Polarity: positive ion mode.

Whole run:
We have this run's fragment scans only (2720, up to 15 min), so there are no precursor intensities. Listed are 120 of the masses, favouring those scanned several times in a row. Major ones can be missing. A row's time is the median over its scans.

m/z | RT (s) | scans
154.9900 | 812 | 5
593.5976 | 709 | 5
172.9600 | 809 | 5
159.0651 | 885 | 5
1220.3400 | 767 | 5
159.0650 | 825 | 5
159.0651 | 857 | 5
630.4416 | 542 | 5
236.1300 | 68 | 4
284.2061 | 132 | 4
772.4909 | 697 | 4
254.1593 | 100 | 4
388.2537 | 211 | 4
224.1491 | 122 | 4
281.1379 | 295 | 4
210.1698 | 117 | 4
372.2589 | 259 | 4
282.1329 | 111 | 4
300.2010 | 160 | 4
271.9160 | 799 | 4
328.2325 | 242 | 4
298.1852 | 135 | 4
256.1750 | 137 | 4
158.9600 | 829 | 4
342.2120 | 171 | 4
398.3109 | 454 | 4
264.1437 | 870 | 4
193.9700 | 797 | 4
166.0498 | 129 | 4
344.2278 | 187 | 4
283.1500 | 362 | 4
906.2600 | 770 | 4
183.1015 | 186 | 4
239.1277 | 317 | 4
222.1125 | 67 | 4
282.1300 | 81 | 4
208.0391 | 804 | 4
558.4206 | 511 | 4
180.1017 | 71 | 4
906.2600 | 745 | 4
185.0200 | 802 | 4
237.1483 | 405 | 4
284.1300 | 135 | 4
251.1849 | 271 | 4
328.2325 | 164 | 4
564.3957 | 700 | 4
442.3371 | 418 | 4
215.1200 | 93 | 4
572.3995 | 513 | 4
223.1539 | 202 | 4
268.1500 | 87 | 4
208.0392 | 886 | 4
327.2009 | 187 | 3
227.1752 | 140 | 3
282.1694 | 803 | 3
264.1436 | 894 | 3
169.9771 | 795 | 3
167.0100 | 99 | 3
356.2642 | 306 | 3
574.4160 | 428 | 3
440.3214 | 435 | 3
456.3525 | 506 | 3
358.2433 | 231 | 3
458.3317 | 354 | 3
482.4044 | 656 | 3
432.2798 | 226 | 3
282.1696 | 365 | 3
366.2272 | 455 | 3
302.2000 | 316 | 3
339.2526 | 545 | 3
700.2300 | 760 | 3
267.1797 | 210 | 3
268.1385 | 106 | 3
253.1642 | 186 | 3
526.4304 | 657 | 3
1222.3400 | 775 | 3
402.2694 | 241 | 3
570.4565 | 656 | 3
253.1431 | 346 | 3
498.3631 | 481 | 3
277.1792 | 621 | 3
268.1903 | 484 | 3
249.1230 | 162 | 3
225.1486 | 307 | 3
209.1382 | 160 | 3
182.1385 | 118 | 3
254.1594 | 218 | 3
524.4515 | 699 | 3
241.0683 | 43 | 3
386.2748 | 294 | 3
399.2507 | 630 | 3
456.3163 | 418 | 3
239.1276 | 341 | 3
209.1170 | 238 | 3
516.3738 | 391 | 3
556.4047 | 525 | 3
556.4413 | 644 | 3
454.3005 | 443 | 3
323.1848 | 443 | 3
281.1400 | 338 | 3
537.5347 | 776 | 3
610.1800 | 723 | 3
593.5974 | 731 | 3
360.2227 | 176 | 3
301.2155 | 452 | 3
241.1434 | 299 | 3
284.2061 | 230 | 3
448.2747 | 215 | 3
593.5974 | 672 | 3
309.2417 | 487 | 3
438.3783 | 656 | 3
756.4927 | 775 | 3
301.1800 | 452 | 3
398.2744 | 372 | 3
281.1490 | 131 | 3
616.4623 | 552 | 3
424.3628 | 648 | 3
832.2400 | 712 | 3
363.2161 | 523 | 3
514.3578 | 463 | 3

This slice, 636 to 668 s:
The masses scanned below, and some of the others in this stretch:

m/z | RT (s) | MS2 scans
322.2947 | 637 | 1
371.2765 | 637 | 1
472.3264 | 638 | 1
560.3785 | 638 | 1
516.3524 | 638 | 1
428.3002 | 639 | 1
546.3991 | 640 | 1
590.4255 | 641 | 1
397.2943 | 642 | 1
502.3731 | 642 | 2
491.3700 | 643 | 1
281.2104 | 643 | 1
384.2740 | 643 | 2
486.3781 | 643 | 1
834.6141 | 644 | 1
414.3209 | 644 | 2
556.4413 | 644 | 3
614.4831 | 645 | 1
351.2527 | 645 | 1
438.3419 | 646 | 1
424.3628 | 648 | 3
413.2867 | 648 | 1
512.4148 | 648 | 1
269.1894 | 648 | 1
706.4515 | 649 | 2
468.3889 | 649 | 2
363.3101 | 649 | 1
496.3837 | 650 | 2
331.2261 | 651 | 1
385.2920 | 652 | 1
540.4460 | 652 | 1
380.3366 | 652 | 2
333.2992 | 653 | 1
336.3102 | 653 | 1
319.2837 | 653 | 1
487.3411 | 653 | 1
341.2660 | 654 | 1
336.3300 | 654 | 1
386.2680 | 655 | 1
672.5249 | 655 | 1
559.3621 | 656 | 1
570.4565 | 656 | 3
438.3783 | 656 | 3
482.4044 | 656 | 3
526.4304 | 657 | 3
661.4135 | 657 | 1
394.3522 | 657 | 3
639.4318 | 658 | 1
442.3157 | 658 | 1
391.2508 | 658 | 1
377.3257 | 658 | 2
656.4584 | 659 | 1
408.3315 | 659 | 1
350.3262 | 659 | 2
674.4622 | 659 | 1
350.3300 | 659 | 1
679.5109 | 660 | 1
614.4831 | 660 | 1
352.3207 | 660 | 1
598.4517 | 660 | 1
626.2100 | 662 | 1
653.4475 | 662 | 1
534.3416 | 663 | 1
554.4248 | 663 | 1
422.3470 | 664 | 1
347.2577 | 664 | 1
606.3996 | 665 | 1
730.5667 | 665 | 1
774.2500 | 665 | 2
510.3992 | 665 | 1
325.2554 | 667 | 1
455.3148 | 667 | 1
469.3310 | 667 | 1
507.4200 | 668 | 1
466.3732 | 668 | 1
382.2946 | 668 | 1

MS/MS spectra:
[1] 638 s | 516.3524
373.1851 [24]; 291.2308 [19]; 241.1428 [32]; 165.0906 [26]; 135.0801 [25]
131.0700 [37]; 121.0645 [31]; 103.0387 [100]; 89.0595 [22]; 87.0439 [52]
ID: Ion formula C27H50NO8+; adduct and structure open. Estimated probability 0.99.
Fragment ions:
  87.0439 = C4H7O2+
  103.0387 = C4H7O3+
  121.0645 = C8H9O+
  131.0700 = C6H11O3+
  135.0801 = C9H11O+
  165.0906 = C10H13O2+
  241.1428 = C13H21O4+
  291.2308 = C19H31O2+
  373.1851 = C18H29O8+

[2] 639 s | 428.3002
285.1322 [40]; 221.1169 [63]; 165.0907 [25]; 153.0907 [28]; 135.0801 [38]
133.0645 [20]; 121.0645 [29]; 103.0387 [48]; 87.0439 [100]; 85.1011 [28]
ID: Ion formula C23H42NO6+; adduct and structure open. Estimated probability 0.98.
Fragment ions:
  85.1011 = C6H13+
  87.0439 = C4H7O2+
  103.0387 = C4H7O3+
  121.0645 = C8H9O+
  133.0645 = C9H9O+
  135.0801 = C9H11O+
  153.0907 = C9H13O2+
  165.0907 = C10H13O2+
  221.1169 = C13H17O3+
  285.1322 = C14H21O6+

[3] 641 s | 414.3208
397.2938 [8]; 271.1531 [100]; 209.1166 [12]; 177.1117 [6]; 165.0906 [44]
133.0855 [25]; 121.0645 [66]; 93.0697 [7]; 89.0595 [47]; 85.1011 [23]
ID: Likely formula C23H40O5 ([M+NH4]+, ion C23H44NO5+). Estimated probability 1.00.
Fragment ions:
  85.1011 = C6H13+
  93.0697 = C7H9+
  121.0645 = C8H9O+
  165.0906 = C10H13O2+
  209.1166 = C12H17O3+
  271.1531 = C14H23O5+
  397.2938 = C23H41O5+ loss of NH3

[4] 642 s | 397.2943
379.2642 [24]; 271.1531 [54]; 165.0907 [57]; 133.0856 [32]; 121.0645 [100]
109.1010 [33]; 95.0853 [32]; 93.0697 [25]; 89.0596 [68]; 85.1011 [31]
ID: Appears at about the same time as scan 3, and together they fit one molecule, C23H40O5, as [M+NH4]+ there and [M+H]+ here. That would make the ion C23H41O5+.
Fragment ions:
  85.1011 = C6H13+
  93.0697 = C7H9+
  95.0853 = C7H11+
  109.1010 = C8H13+
  121.0645 = C8H9O+
  165.0907 = C10H13O2+
  271.1531 = C14H23O5+
Candidates for C23H40O5 [M+H]+, with the chance of each:
  CCCCCCC(C)(C)c1ccc(OCCOCCOCCOCCO)cc1 (0.25)
  nonoxynol 4, CCCCCCCCCc1ccc(OCCOCCOCCOCCO)cc1 (0.19)
  not listed (0.56)

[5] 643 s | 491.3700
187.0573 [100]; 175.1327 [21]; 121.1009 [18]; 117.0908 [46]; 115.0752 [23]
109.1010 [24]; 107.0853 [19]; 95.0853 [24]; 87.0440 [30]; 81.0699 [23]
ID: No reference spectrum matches. Formula candidates: C28H52NaO5+, score 0.10. By mass alone: 117.0908 C6H13O2+, 115.0752 C6H11O2+, 109.1010 C8H13+, 107.0853 C8H11+, 95.0853 C7H11+, 87.0440 C4H7O2+, 81.0699 C6H9+.

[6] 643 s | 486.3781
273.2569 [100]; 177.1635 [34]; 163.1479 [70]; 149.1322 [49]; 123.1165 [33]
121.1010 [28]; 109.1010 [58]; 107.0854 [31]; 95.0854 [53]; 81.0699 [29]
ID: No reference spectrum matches. Formula candidates: C27H52NO6+, score 0.70. If C27H52NO6+: assigned ions: 177.1635 C13H21+, 163.1479 C12H19+, 149.1322 C11H17+, 123.1165 C9H15+, 109.1010 C8H13+, 107.0854 C8H11+, 95.0854 C7H11+, 81.0699 C6H9+.

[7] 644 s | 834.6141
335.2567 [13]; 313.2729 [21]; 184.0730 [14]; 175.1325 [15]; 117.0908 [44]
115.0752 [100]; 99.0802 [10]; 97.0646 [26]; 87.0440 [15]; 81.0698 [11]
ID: Tentative composition C41H88NO15+. The call may need more than this one scan. Estimated probability 0.59.
Fragment ions:
  81.0698 = C6H9+
  87.0440 = C4H7O2+
  97.0646 = C6H9O+
  99.0802 = C6H11O+
  115.0752 = C6H11O2+
  117.0908 = C6H13O2+
  175.1325 = C9H19O3+
  313.2729 = C19H37O3+
  335.2567 = C21H35O3+
Candidates for C41H84O15 [M+NH4]+, with the chance of each:
  CCCCCCCCCCCCCOCCOCCOCCOCCOCCOCCOCCOCCOCCOCCOCCOCCOCCOCCO (0.22)
  CC(C)CCCCCCCCCCOCCOCCOCCOCCOCCOCCOCCOCCOCCOCCOCCOCCOCCOCCO (0.07)
  not listed (0.71)

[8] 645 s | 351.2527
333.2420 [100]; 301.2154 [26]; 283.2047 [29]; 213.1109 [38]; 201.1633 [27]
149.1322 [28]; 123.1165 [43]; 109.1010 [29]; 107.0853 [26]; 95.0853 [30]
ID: Likely formula C21H34O4 ([M+H]+, ion C21H35O4+). Estimated probability 0.89. Likely class: Prenol lipids.
Fragment ions:
  95.0853 = C7H11+
  107.0853 = C8H11+
  109.1010 = C8H13+
  123.1165 = C9H15+
  149.1322 = C11H17+
  201.1633 = C15H21+
  213.1109 = C11H17O4+
  283.2047 = C20H27O+
  301.2154 = C20H29O2+
  333.2420 = C21H33O3+ loss of H2O

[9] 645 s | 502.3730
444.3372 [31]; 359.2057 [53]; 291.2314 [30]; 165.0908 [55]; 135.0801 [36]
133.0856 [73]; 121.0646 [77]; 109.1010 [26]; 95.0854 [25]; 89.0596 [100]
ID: Ion formula C27H52NO7+; adduct and structure open. Estimated probability 1.00.
Fragment ions:
  95.0854 = C7H11+
  109.1010 = C8H13+
  121.0646 = C8H9O+
  135.0801 = C9H11O+
  165.0908 = C10H13O2+
  359.2057 = C18H31O7+

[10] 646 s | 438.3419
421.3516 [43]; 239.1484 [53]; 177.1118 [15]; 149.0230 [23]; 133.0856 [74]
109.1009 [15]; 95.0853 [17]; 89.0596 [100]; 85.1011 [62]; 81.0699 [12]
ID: Likely formula C22H44O7 ([M+NH4]+, ion C22H48NO7+). Estimated probability 0.84.
Fragment ions:
  81.0699 = C6H9+
  85.1011 = C6H13+
  89.0596 = C4H9O2+
  95.0853 = C7H11+
  109.1009 = C8H13+
  177.1118 = C8H17O4+
  239.1484 = C10H23O6+

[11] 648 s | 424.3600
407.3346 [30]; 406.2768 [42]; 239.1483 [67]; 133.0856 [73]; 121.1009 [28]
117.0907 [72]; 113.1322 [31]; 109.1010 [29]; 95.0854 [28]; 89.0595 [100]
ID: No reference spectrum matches. Formula: undetermined. By mass alone: 117.0907 C6H13O2+, 113.1322 C8H17+, 109.1010 C8H13+, 95.0854 C7H11+, 89.0595 C4H9O2+.

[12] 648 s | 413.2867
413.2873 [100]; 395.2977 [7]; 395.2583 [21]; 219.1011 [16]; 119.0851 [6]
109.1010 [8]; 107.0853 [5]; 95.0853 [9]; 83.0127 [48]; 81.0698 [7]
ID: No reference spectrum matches. Formula: undetermined. By mass alone: 119.0851 C9H11+, 109.1010 C8H13+, 107.0853 C8H11+, 95.0853 C7H11+, 83.0127 C4H3O2+, 81.0698 C6H9+.

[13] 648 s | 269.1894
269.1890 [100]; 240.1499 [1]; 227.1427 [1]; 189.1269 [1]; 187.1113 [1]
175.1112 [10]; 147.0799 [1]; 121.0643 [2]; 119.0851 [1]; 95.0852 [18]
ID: Tentative composition C19H25O+. The call may need more than this one scan. Estimated probability 0.82.
Fragment ions:
  95.0852 = C7H11+
  119.0851 = C9H11+
  121.0643 = C8H9O+
  147.0799 = C10H11O+
  175.1112 = C12H15O+ loss of C7H10
  187.1113 = C13H15O+ loss of C6H10
  189.1269 = C13H17O+ loss of C6H8
  227.1427 = C16H19O+ loss of C3H6
  269.1890 = C19H25O+ (precursor)

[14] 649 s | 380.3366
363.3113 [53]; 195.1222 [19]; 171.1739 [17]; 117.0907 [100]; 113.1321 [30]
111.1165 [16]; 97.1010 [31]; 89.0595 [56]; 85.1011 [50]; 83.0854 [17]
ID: Likely 3,6,9,12-Tetraoxatetracosan-1-ol, CCCCCCCCCCCCOCCOCCOCCOCCO or a close isomer (C20H42O5, [M+NH4]+). Estimated probability 0.76. Likely class: Organooxygen compounds.
Fragment ions:
  83.0854 = C6H11+
  85.1011 = C6H13+
  97.1010 = C7H13+
  111.1165 = C8H15+
  113.1321 = C8H17+
  117.0907 = C6H13O2+
  171.1739 = C11H23O+
  195.1222 = C8H19O5+
Candidates for C20H42O5 [M+NH4]+, with the chance of each:
  3,6,9,12-Tetraoxatetracosan-1-ol, CCCCCCCCCCCCOCCOCCOCCOCCO (0.41)
  CCCCCCCCOCC(C)OCC(C)OCC(C)OCC(C)O (0.05)
  not listed (0.54)

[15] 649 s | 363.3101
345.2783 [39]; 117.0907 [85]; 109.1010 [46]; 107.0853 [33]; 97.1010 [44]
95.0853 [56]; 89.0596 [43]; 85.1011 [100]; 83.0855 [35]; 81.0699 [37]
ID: Comes out with scan 14, and the two masses fit one molecule, C20H42O5, as [M+NH4]+ there and [M+H]+ here. So this ion is probably C20H43O5+.
Fragment ions:
  81.0699 = C6H9+
  83.0855 = C6H11+
  85.1011 = C6H13+
  95.0853 = C7H11+
  97.1010 = C7H13+
  107.0853 = C8H11+
  109.1010 = C8H13+
  117.0907 = C6H13O2+

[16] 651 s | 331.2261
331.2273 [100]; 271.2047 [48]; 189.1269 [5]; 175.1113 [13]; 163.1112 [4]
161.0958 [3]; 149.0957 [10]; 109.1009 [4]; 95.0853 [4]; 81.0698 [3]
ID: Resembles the [M+H-H2O]+ spectrum of 7-hydroxy-1,4a-dimethyl-9-oxo-7-propan-2-yl-2,3,4,4b,5,6,10,10a-octahydrophenanthrene-1-carboxylic acid (CC(C)C1(O)C=C2C(=O)CC3C(C)(C(=O)O)CCCC3(C)C2CC1, m/z 317.2111); the precursor differs by +CH2. (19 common, 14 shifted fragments) Ion formula C21H31O3+. Treat the relationship as a lead only.
Fragment ions:
  81.0698 = C6H9+
  95.0853 = C7H11+
  109.1009 = C8H13+
  149.0957 = C10H13O+
  161.0958 = C11H13O+
  163.1112 = C11H15O+
  175.1113 = C12H15O+
  189.1269 = C13H17O+
  271.2047 = C19H27O+ loss of C2H4O2
  331.2273 = C21H31O3+ (precursor)

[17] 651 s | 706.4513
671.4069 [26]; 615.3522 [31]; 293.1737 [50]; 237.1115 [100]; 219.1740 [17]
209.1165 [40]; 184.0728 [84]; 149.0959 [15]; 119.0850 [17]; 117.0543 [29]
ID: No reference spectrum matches. Formula candidates: C39H64NO10+, score 0.64. If C39H64NO10+: assigned product ions: 293.1737 C17H25O4+, 237.1115 C13H17O4+, 219.1740 C15H23O+, 209.1165 C12H17O3+, 149.0959 C10H13O+, 119.0850 C9H11+, 117.0543 C5H9O3+.

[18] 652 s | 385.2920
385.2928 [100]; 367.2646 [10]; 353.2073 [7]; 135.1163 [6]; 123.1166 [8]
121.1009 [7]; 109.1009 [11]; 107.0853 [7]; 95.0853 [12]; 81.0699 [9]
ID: Appears at about the same time as scan 14, and together they fit one molecule, C20H42O5, as [M+NH4]+ there and [M+Na]+ here. [M+Na]+ of C20H42O5; a weak lead is 3,6,9,12-Tetraoxatetracosan-1-ol, CCCCCCCCCCCCOCCOCCOCCOCCO or something close to it. Estimated probability 0.63. Likely class: Organooxygen compounds. Another ion of the same compound would help confirm this.
Fragment ions:
  81.0699 = C6H9+
  95.0853 = C7H11+
  107.0853 = C8H11+
  109.1009 = C8H13+
  123.1166 = C9H15+
  135.1163 = C10H15+
  385.2928 = C20H42NaO5+ (precursor)

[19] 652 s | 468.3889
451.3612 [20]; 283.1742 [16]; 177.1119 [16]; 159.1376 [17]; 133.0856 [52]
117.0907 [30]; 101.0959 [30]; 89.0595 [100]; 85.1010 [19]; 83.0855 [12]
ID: Likely formula C24H50O7 ([M+NH4]+, ion C24H54NO7+). Estimated probability 0.77.
Fragment ions:
  83.0855 = C6H11+
  85.1010 = C6H13+
  101.0959 = C6H13O+
  117.0907 = C6H13O2+
  159.1376 = C9H19O2+
  283.1742 = C12H27O7+
  451.3612 = C24H51O7+ loss of NH3
Candidates for C24H50O7 [M+NH4]+, with the chance of each:
  Hexaethylene glycol monododecyl ether, CCCCCCCCCCCCOCCOCCOCCOCCOCCOCCO (0.37)
  CCCCCCCCOCCOCCOCCOCCOCCOCCCCCCO (0.10)
  not listed (0.53)

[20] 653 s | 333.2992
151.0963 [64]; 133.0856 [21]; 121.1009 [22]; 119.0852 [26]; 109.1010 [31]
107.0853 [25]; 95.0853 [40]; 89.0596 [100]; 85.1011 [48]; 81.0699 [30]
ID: [M+H]+ of C19H40O4; a weak lead is 2-[2-(2-tridecoxyethoxy)ethoxy]ethanol, CCCCCCCCCCCCCOCCOCCOCCO or something close to it. Estimated probability 0.51. Likely class: Organooxygen compounds.
Fragment ions:
  81.0699 = C6H9+
  85.1011 = C6H13+
  95.0853 = C7H11+
  107.0853 = C8H11+
  109.1010 = C8H13+
  119.0852 = C9H11+
  151.0963 = C6H15O4+
Candidates for C19H40O4 [M+H]+, with the chance of each:
  2-[2-(2-tridecoxyethoxy)ethoxy]ethanol, CCCCCCCCCCCCCOCCOCCOCCO (0.41)
  not listed (0.59)

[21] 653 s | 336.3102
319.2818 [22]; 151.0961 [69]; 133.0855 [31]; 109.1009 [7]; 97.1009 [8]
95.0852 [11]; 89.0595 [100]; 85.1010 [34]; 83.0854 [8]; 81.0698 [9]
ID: Likely Triethylene Glycol Monododecyl Ether, CCCCCCCCCCCCOCCOCCOCCO or a close isomer (C18H38O4, [M+NH4]+). Estimated probability 0.78. Likely class: Organooxygen compounds.
Fragment ions:
  81.0698 = C6H9+
  83.0854 = C6H11+
  85.1010 = C6H13+
  95.0852 = C7H11+
  97.1009 = C7H13+
  109.1009 = C8H13+
  151.0961 = C6H15O4+

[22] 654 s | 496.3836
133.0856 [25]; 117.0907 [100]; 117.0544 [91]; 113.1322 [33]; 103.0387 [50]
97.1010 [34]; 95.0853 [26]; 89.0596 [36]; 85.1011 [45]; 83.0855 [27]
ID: Likely formula C25H50O8 ([M+NH4]+, ion C25H54NO8+). Estimated probability 0.91.
Fragment ions:
  83.0855 = C6H11+
  85.1011 = C6H13+
  89.0596 = C4H9O2+
  95.0853 = C7H11+
  97.1010 = C7H13+
  103.0387 = C4H7O3+
  113.1322 = C8H17+
  117.0544 = C5H9O3+
  117.0907 = C6H13O2+

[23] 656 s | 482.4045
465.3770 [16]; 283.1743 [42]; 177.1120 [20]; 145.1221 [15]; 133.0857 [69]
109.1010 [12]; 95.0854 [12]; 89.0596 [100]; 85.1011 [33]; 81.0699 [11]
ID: Likely formula C25H52O7 ([M+NH4]+, ion C25H56NO7+). Estimated probability 0.91. Likely class: Organooxygen compounds.
Fragment ions:
  81.0699 = C6H9+
  85.1011 = C6H13+
  95.0854 = C7H11+
  109.1010 = C8H13+
  145.1221 = C8H17O2+
  283.1743 = C12H27O7+
  465.3770 = C25H53O7+ loss of NH3

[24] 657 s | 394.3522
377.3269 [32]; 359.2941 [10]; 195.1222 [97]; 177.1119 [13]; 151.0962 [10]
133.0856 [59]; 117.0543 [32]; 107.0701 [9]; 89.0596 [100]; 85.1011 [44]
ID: Likely formula C21H44O5 ([M+NH4]+, ion C21H48NO5+). Estimated probability 0.94. Likely class: Organooxygen compounds.
Fragment ions:
  85.1011 = C6H13+
  107.0701 = C4H11O3+
  117.0543 = C5H9O3+
  151.0962 = C6H15O4+
  195.1222 = C8H19O5+
Candidates for C21H44O5 [M+NH4]+, with the chance of each:
  2-[2-[2-(2-tridecoxyethoxy)ethoxy]ethoxy]ethanol, CCCCCCCCCCCCCOCCOCCOCCOCCO (0.39)
  2-[2-[2-[2-(11-methyldodecoxy)ethoxy]ethoxy]ethoxy]ethanol, CC(C)CCCCCCCCCCOCCOCCOCCOCCO (0.11)
  CCCCCCCCCC(C)CCOCCOCCOCCOCCO (in silico) (0.03)
  not listed (0.47)

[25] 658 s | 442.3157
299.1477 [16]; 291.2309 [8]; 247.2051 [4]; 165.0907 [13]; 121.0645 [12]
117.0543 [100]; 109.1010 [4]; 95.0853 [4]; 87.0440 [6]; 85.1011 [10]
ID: Ion formula C24H44NO6+; adduct and structure open. Estimated probability 1.00.
Fragment ions:
  85.1011 = C6H13+
  87.0440 = C4H7O2+
  117.0543 = C5H9O3+
  121.0645 = C8H9O+
  165.0907 = C10H13O2+
  291.2309 = C19H31O2+
  299.1477 = C15H23O6+

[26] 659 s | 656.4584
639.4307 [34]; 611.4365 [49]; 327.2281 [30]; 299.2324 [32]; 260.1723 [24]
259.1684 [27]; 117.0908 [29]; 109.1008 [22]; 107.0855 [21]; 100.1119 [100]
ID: Likely formula C33H58N4O8 ([M+NH4]+, ion C33H62N5O8+). Estimated probability 0.98. Likely class: Peptidomimetics.
Fragment ions:
  100.1119 = C6H14N+
  107.0855 = C8H11+
  109.1008 = C8H13+
  117.0908 = C6H13O2+
  259.1684 = C17H23O2+
  299.2324 = C16H31N2O3+
  327.2281 = C17H31N2O4+
  611.4365 = C32H59N4O7+ loss of CH3NO
  639.4307 = C33H59N4O8+ loss of NH3
Candidates for C33H58N4O8 [M+NH4]+, with the chance of each:
  CC(C)CC1NC(=O)C(C(C)C)NC(=O)CC(C)COC(=O)C(CC(C)C)N(C)C(=O)C(C(C)C)NC(=O)C(C(C)C)OC1=O (0.11)
  Sporidesmolide-I, CC(C)CC1N=C(O)C(C(C)C)N=C(O)C(C(C)C)OC(=O)C(CC(C)C)N(C)C(=O)C(C(C)C)N=C(O)C(C(C)C)OC1=O (0.06)
  not listed (0.83)

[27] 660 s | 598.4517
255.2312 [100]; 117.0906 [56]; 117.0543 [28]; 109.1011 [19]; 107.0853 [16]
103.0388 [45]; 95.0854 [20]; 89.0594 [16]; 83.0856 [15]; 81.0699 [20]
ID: Likely formula C30H60O10 ([M+NH4]+, ion C30H64NO10+). Estimated probability 0.98.
Fragment ions:
  81.0699 = C6H9+
  83.0856 = C6H11+
  89.0594 = C4H9O2+
  95.0854 = C7H11+
  103.0388 = C4H7O3+
  107.0853 = C8H11+
  109.1011 = C8H13+
  117.0543 = C5H9O3+
  117.0906 = C6H13O2+
  255.2312 = C16H31O2+

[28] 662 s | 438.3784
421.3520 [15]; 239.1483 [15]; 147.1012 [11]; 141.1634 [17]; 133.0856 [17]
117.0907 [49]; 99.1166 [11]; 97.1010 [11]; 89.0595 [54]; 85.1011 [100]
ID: Likely formula C23H48O6 ([M+NH4]+, ion C23H52NO6+). Estimated probability 0.98. Likely class: Organooxygen compounds.
Fragment ions:
  85.1011 = C6H13+
  97.1010 = C7H13+
  99.1166 = C7H15+
  117.0907 = C6H13O2+
  141.1634 = C10H21+
  147.1012 = C7H15O3+
  239.1483 = C10H23O6+
  421.3520 = C23H49O6+ loss of NH3
Candidates for C23H48O6 [M+NH4]+, with the chance of each:
  CCCCCCCCCCOCC(C)OCC(C)OCC(C)OCCOCCO (in silico) (0.17)
  not listed (0.83)

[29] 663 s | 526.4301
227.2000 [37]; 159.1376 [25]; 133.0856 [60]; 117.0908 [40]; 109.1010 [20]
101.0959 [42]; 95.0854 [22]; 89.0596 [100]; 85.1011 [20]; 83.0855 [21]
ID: Tentative composition C27H60NO8+. This scan alone may not settle the call. Estimated probability 0.73.
Fragment ions:
  83.0855 = C6H11+
  85.1011 = C6H13+
  95.0854 = C7H11+
  101.0959 = C6H13O+
  109.1010 = C8H13+
  117.0908 = C6H13O2+
  159.1376 = C9H19O2+
  227.2000 = C14H27O2+
Candidates for C27H56O8 [M+NH4]+, with the chance of each:
  CCCCCCCCCCCCCOCCOCCOCCOCCOCCOCCOCCO (0.15)
  not listed (0.85)

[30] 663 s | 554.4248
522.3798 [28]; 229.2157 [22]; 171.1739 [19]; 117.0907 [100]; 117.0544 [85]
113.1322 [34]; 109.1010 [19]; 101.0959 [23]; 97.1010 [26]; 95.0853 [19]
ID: Likely formula C28H56O9 ([M+NH4]+, ion C28H60NO9+). Estimated probability 0.82.
Fragment ions:
  95.0853 = C7H11+
  97.1010 = C7H13+
  101.0959 = C6H13O+
  109.1010 = C8H13+
  113.1322 = C8H17+
  117.0544 = C5H9O3+
  117.0907 = C6H13O2+
  171.1739 = C11H23O+
  229.2157 = C14H29O2+

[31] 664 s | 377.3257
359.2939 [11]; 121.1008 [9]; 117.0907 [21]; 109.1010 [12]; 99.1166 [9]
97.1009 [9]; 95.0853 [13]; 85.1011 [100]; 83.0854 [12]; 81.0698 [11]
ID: Elutes with scan 24, and together they fit one molecule, C21H44O5, as [M+NH4]+ there and [M+H]+ here. So this ion is probably C21H45O5+.
Fragment ions:
  81.0698 = C6H9+
  83.0854 = C6H11+
  85.1011 = C6H13+
  95.0853 = C7H11+
  97.1009 = C7H13+
  99.1166 = C7H15+
  109.1010 = C8H13+
  117.0907 = C6H13O2+

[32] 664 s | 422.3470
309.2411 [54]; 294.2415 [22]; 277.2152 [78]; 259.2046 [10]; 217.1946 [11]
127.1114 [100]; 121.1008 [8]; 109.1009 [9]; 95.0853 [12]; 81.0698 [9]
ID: Likely formula C22H44O6 ([M+NH4]+, ion C22H48NO6+). This scan alone may not settle the call. Estimated probability 0.74.
Fragment ions:
  81.0698 = C6H9+
  95.0853 = C7H11+
  109.1009 = C8H13+
  127.1114 = C8H15O+
  217.1946 = C16H25+
  309.2411 = C19H33O3+
Candidates for C22H44O6 [M+NH4]+, with the chance of each:
  2-[2-[2-(2-dodecoxyethoxy)ethoxy]ethoxy]ethyl acetate, CCCCCCCCCCCCOCCOCCOCCOCCOC(C)=O (0.17)
  methyl 3-[2-[2-(2-dodecoxyethoxy)ethoxy]ethoxy]propanoate, CCCCCCCCCCCCOCCOCCOCCOCCC(=O)OC (0.10)
  not listed (0.73)

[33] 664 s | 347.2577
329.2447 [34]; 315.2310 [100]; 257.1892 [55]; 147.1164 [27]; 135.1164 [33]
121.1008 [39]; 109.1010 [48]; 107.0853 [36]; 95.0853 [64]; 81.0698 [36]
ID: Ion formula C22H35O3+; adduct and structure open. Estimated probability 1.00.
Fragment ions:
  81.0698 = C6H9+
  95.0853 = C7H11+
  107.0853 = C8H11+
  109.1010 = C8H13+
  135.1164 = C10H15+
  147.1164 = C11H15+
  257.1892 = C18H25O+ loss of C4H10O2
  315.2310 = C21H31O2+ loss of CH4O

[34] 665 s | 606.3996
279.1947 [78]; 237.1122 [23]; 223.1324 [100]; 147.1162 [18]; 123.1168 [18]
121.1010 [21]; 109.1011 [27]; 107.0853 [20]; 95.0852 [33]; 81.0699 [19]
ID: Ion formula C34H56NO8+; adduct and structure open. Estimated probability 0.94.
Fragment ions:
  81.0699 = C6H9+
  95.0852 = C7H11+
  107.0853 = C8H11+
  109.1011 = C8H13+
  123.1168 = C9H15+
  147.1162 = C11H15+
  223.1324 = C13H19O3+
  237.1122 = C13H17O4+
  279.1947 = C17H27O3+

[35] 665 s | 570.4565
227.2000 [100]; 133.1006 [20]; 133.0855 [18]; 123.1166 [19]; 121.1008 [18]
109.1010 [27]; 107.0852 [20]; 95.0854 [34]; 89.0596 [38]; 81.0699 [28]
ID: Likely formula C29H60O9 ([M+NH4]+, ion C29H64NO9+). Estimated probability 0.93. Likely class: Organooxygen compounds. This scan alone may not settle the call.
Fragment ions:
  81.0699 = C6H9+
  89.0596 = C4H9O2+
  95.0854 = C7H11+
  107.0852 = C8H11+
  109.1010 = C8H13+
  123.1166 = C9H15+
  227.2000 = C14H27O2+
Candidates for C29H60O9 [M+NH4]+, with the chance of each:
  CCCCCCCCCCCCCOCCOCCOCCOCCOCCOCCOCCOCCO (0.21)
  CCCCCCCCCCCCOCCOCCOCCOCCOCCOCCOCCOCCOC (0.04)
  CC(C)CCCCCCCCCCOCCOCCOCCOCCOCCOCCOCCOCCO (0.03)
  not listed (0.72)

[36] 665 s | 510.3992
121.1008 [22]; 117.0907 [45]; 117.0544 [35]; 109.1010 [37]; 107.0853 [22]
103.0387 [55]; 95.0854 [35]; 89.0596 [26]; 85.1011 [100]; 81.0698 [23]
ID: Tentative composition C26H56NO8+. The call may need more than this one scan. Estimated probability 0.53.
Fragment ions:
  81.0698 = C6H9+
  85.1011 = C6H13+
  89.0596 = C4H9O2+
  95.0854 = C7H11+
  103.0387 = C4H7O3+
  107.0853 = C8H11+
  109.1010 = C8H13+
  117.0544 = C5H9O3+
  117.0907 = C6H13O2+

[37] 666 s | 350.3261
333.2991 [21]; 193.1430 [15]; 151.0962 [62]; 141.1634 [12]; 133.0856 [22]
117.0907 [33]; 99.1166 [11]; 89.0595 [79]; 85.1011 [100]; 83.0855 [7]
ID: Likely formula C19H40O4 ([M+NH4]+, ion C19H44NO4+). Estimated probability 0.92. Likely class: Organooxygen compounds.
Fragment ions:
  83.0855 = C6H11+
  85.1011 = C6H13+
  99.1166 = C7H15+
  117.0907 = C6H13O2+
  141.1634 = C10H21+
  151.0962 = C6H15O4+
  193.1430 = C9H21O4+
  333.2991 = C19H41O4+ loss of NH3
Candidates for C19H40O4 [M+NH4]+, with the chance of each:
  2-[2-(2-tridecoxyethoxy)ethoxy]ethanol, CCCCCCCCCCCCCOCCOCCOCCO (0.46)
  2-[2-[2-(11-methyldodecoxy)ethoxy]ethoxy]ethanol, CC(C)CCCCCCCCCCOCCOCCOCCO (0.05)
  CCCCCCCCCCCCOCCCOCCOCCO (in silico) (0.03)
  not listed (0.46)

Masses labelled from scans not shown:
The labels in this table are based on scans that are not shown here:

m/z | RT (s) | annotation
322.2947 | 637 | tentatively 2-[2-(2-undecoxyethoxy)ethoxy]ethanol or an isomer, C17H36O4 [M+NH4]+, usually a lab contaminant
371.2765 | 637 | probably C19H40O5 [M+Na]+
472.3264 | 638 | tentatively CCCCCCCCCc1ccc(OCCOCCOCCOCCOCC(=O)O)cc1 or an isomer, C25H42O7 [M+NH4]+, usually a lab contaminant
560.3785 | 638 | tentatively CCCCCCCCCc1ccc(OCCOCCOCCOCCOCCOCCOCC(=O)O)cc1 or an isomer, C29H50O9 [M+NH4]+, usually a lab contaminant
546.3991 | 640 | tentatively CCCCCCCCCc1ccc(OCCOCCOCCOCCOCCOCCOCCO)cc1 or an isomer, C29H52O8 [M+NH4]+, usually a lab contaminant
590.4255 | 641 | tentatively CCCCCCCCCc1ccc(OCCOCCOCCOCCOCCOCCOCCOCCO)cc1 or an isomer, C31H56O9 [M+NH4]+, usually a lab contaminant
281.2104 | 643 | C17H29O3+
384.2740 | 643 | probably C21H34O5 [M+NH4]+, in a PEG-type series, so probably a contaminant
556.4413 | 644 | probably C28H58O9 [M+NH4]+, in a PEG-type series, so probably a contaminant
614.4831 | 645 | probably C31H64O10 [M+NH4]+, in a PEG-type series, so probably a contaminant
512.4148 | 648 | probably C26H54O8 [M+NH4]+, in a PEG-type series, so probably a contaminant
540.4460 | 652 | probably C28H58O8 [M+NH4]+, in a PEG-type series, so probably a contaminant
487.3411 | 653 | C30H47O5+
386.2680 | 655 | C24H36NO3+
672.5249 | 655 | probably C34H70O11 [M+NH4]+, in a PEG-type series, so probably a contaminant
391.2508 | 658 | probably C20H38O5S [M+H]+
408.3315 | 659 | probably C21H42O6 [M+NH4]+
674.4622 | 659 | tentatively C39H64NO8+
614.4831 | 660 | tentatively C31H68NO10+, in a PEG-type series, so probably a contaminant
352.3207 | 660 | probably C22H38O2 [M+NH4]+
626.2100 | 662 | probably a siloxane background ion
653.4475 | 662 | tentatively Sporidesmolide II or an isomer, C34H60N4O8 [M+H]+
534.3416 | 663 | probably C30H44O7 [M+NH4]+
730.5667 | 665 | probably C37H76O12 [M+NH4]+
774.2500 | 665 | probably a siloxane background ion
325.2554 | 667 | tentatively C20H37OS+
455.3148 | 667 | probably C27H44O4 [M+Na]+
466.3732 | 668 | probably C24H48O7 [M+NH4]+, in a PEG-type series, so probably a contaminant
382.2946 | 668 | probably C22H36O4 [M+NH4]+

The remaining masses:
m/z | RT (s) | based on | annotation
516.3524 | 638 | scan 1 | C27H50NO8+, in a PEG-type series, so probably a contaminant
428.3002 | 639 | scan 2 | C23H42NO6+, in a PEG-type series, so probably a contaminant
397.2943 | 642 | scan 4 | probably C23H40O5 [M+H]+
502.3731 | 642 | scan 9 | C27H52NO7+, in a PEG-type series, so probably a contaminant
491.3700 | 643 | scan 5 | unknown
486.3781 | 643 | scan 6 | unknown
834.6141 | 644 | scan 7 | tentatively C41H88NO15+
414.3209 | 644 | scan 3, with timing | probably [M+NH4]+ of the molecule that gives 397.2943 (C23H40O5)
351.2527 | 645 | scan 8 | probably C21H34O4 [M+H]+
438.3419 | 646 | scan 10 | probably C22H44O7 [M+NH4]+
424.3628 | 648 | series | probably a PEG-type polymer or detergent, in a series 44.026 Da apart in neutral mass
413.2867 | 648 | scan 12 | unknown
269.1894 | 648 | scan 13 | tentatively C19H25O+
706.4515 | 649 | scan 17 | unknown
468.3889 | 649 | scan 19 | probably C24H50O7 [M+NH4]+, in a PEG-type series, so probably a contaminant
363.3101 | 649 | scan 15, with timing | probably [M+H]+ of the molecule that gives 380.3366 (likely 3,6,9,12-Tetraoxatetracosan-1-ol or an isomer), usually a lab contaminant
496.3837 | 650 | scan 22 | probably C25H50O8 [M+NH4]+
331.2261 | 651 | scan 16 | C21H31O3+
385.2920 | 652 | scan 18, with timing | probably [M+Na]+ of the molecule that gives 380.3366 (likely 3,6,9,12-Tetraoxatetracosan-1-ol or an isomer), usually a lab contaminant
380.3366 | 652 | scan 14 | likely 3,6,9,12-Tetraoxatetracosan-1-ol or an isomer, C20H42O5 [M+NH4]+, usually a lab contaminant
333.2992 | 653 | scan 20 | tentatively 2-[2-(2-tridecoxyethoxy)ethoxy]ethanol or an isomer, C19H40O4 [M+H]+, usually a lab contaminant
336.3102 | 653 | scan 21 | likely Triethylene Glycol Monododecyl Ether or an isomer, C18H38O4 [M+NH4]+, usually a lab contaminant
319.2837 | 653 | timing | probably [M+H]+ of the molecule that gives 336.3102 (likely Triethylene Glycol Monododecyl Ether or an isomer), usually a lab contaminant
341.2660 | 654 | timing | probably [M+Na]+ of the molecule that gives 336.3102 (likely Triethylene Glycol Monododecyl Ether or an isomer), usually a lab contaminant
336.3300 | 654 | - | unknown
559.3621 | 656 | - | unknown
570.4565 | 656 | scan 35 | probably C29H60O9 [M+NH4]+, in a PEG-type series, so probably a contaminant
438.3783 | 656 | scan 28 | probably C23H48O6 [M+NH4]+, in a PEG-type series, so probably a contaminant
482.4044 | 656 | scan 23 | probably C25H52O7 [M+NH4]+, in a PEG-type series, so probably a contaminant
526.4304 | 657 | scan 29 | tentatively C27H60NO8+, in a PEG-type series, so probably a contaminant
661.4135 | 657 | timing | probably [M+Na]+ of the molecule that gives 656.4584 (C33H58N4O8)
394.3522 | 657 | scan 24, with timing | probably [M+NH4]+ of the molecule that gives 377.3257 (C21H44O5)
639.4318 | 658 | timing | probably [M+H]+ of the molecule that gives 656.4584 (C33H58N4O8)
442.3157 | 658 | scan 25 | C24H44NO6+
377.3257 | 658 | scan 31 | probably C21H44O5 [M+H]+
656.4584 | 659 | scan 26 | probably C33H58N4O8 [M+NH4]+
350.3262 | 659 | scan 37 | probably C19H40O4 [M+NH4]+, in a PEG-type series, so probably a contaminant
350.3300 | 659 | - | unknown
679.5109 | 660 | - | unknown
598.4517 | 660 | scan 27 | probably C30H60O10 [M+NH4]+, in a PEG-type series, so probably a contaminant
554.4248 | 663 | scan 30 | probably C28H56O9 [M+NH4]+, in a PEG-type series, so probably a contaminant
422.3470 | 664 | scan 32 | probably C22H44O6 [M+NH4]+, in a PEG-type series, so probably a contaminant
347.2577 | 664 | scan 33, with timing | probably [M+H-H2O]+ of the molecule that gives 382.2946 (C22H36O4)
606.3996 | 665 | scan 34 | C34H56NO8+
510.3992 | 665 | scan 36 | tentatively C26H56NO8+, in a PEG-type series, so probably a contaminant
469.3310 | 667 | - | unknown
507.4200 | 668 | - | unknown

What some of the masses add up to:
- At 642 s, 2 masses probably come from one molecule, C23H40O5: 397.2943 [M+H]+ and 414.3209 [M+NH4]+.
- At 652 s, 3 masses probably come from one molecule, likely 3,6,9,12-Tetraoxatetracosan-1-ol or an isomer (C20H42O5), usually a lab contaminant: 380.3366 [M+NH4]+, 363.3101 [M+H]+ and 385.2920 [M+Na]+.
- At 653 s, 3 masses probably come from one molecule, likely Triethylene Glycol Monododecyl Ether or an isomer (C18H38O4), usually a lab contaminant: 336.3102 [M+NH4]+, 319.2837 [M+H]+ and 341.2660 [M+Na]+.
- At 658 s, 2 masses probably come from one molecule, C21H44O5: 377.3257 [M+H]+ and 394.3522 [M+NH4]+.
- At 659 s, 3 masses probably come from one molecule, C33H58N4O8: 656.4584 [M+NH4]+, 639.4318 [M+H]+ and 661.4135 [M+Na]+.
- At 668 s, 2 masses probably come from one molecule, C22H36O4: 382.2946 [M+NH4]+ and 347.2577 [M+H-H2O]+.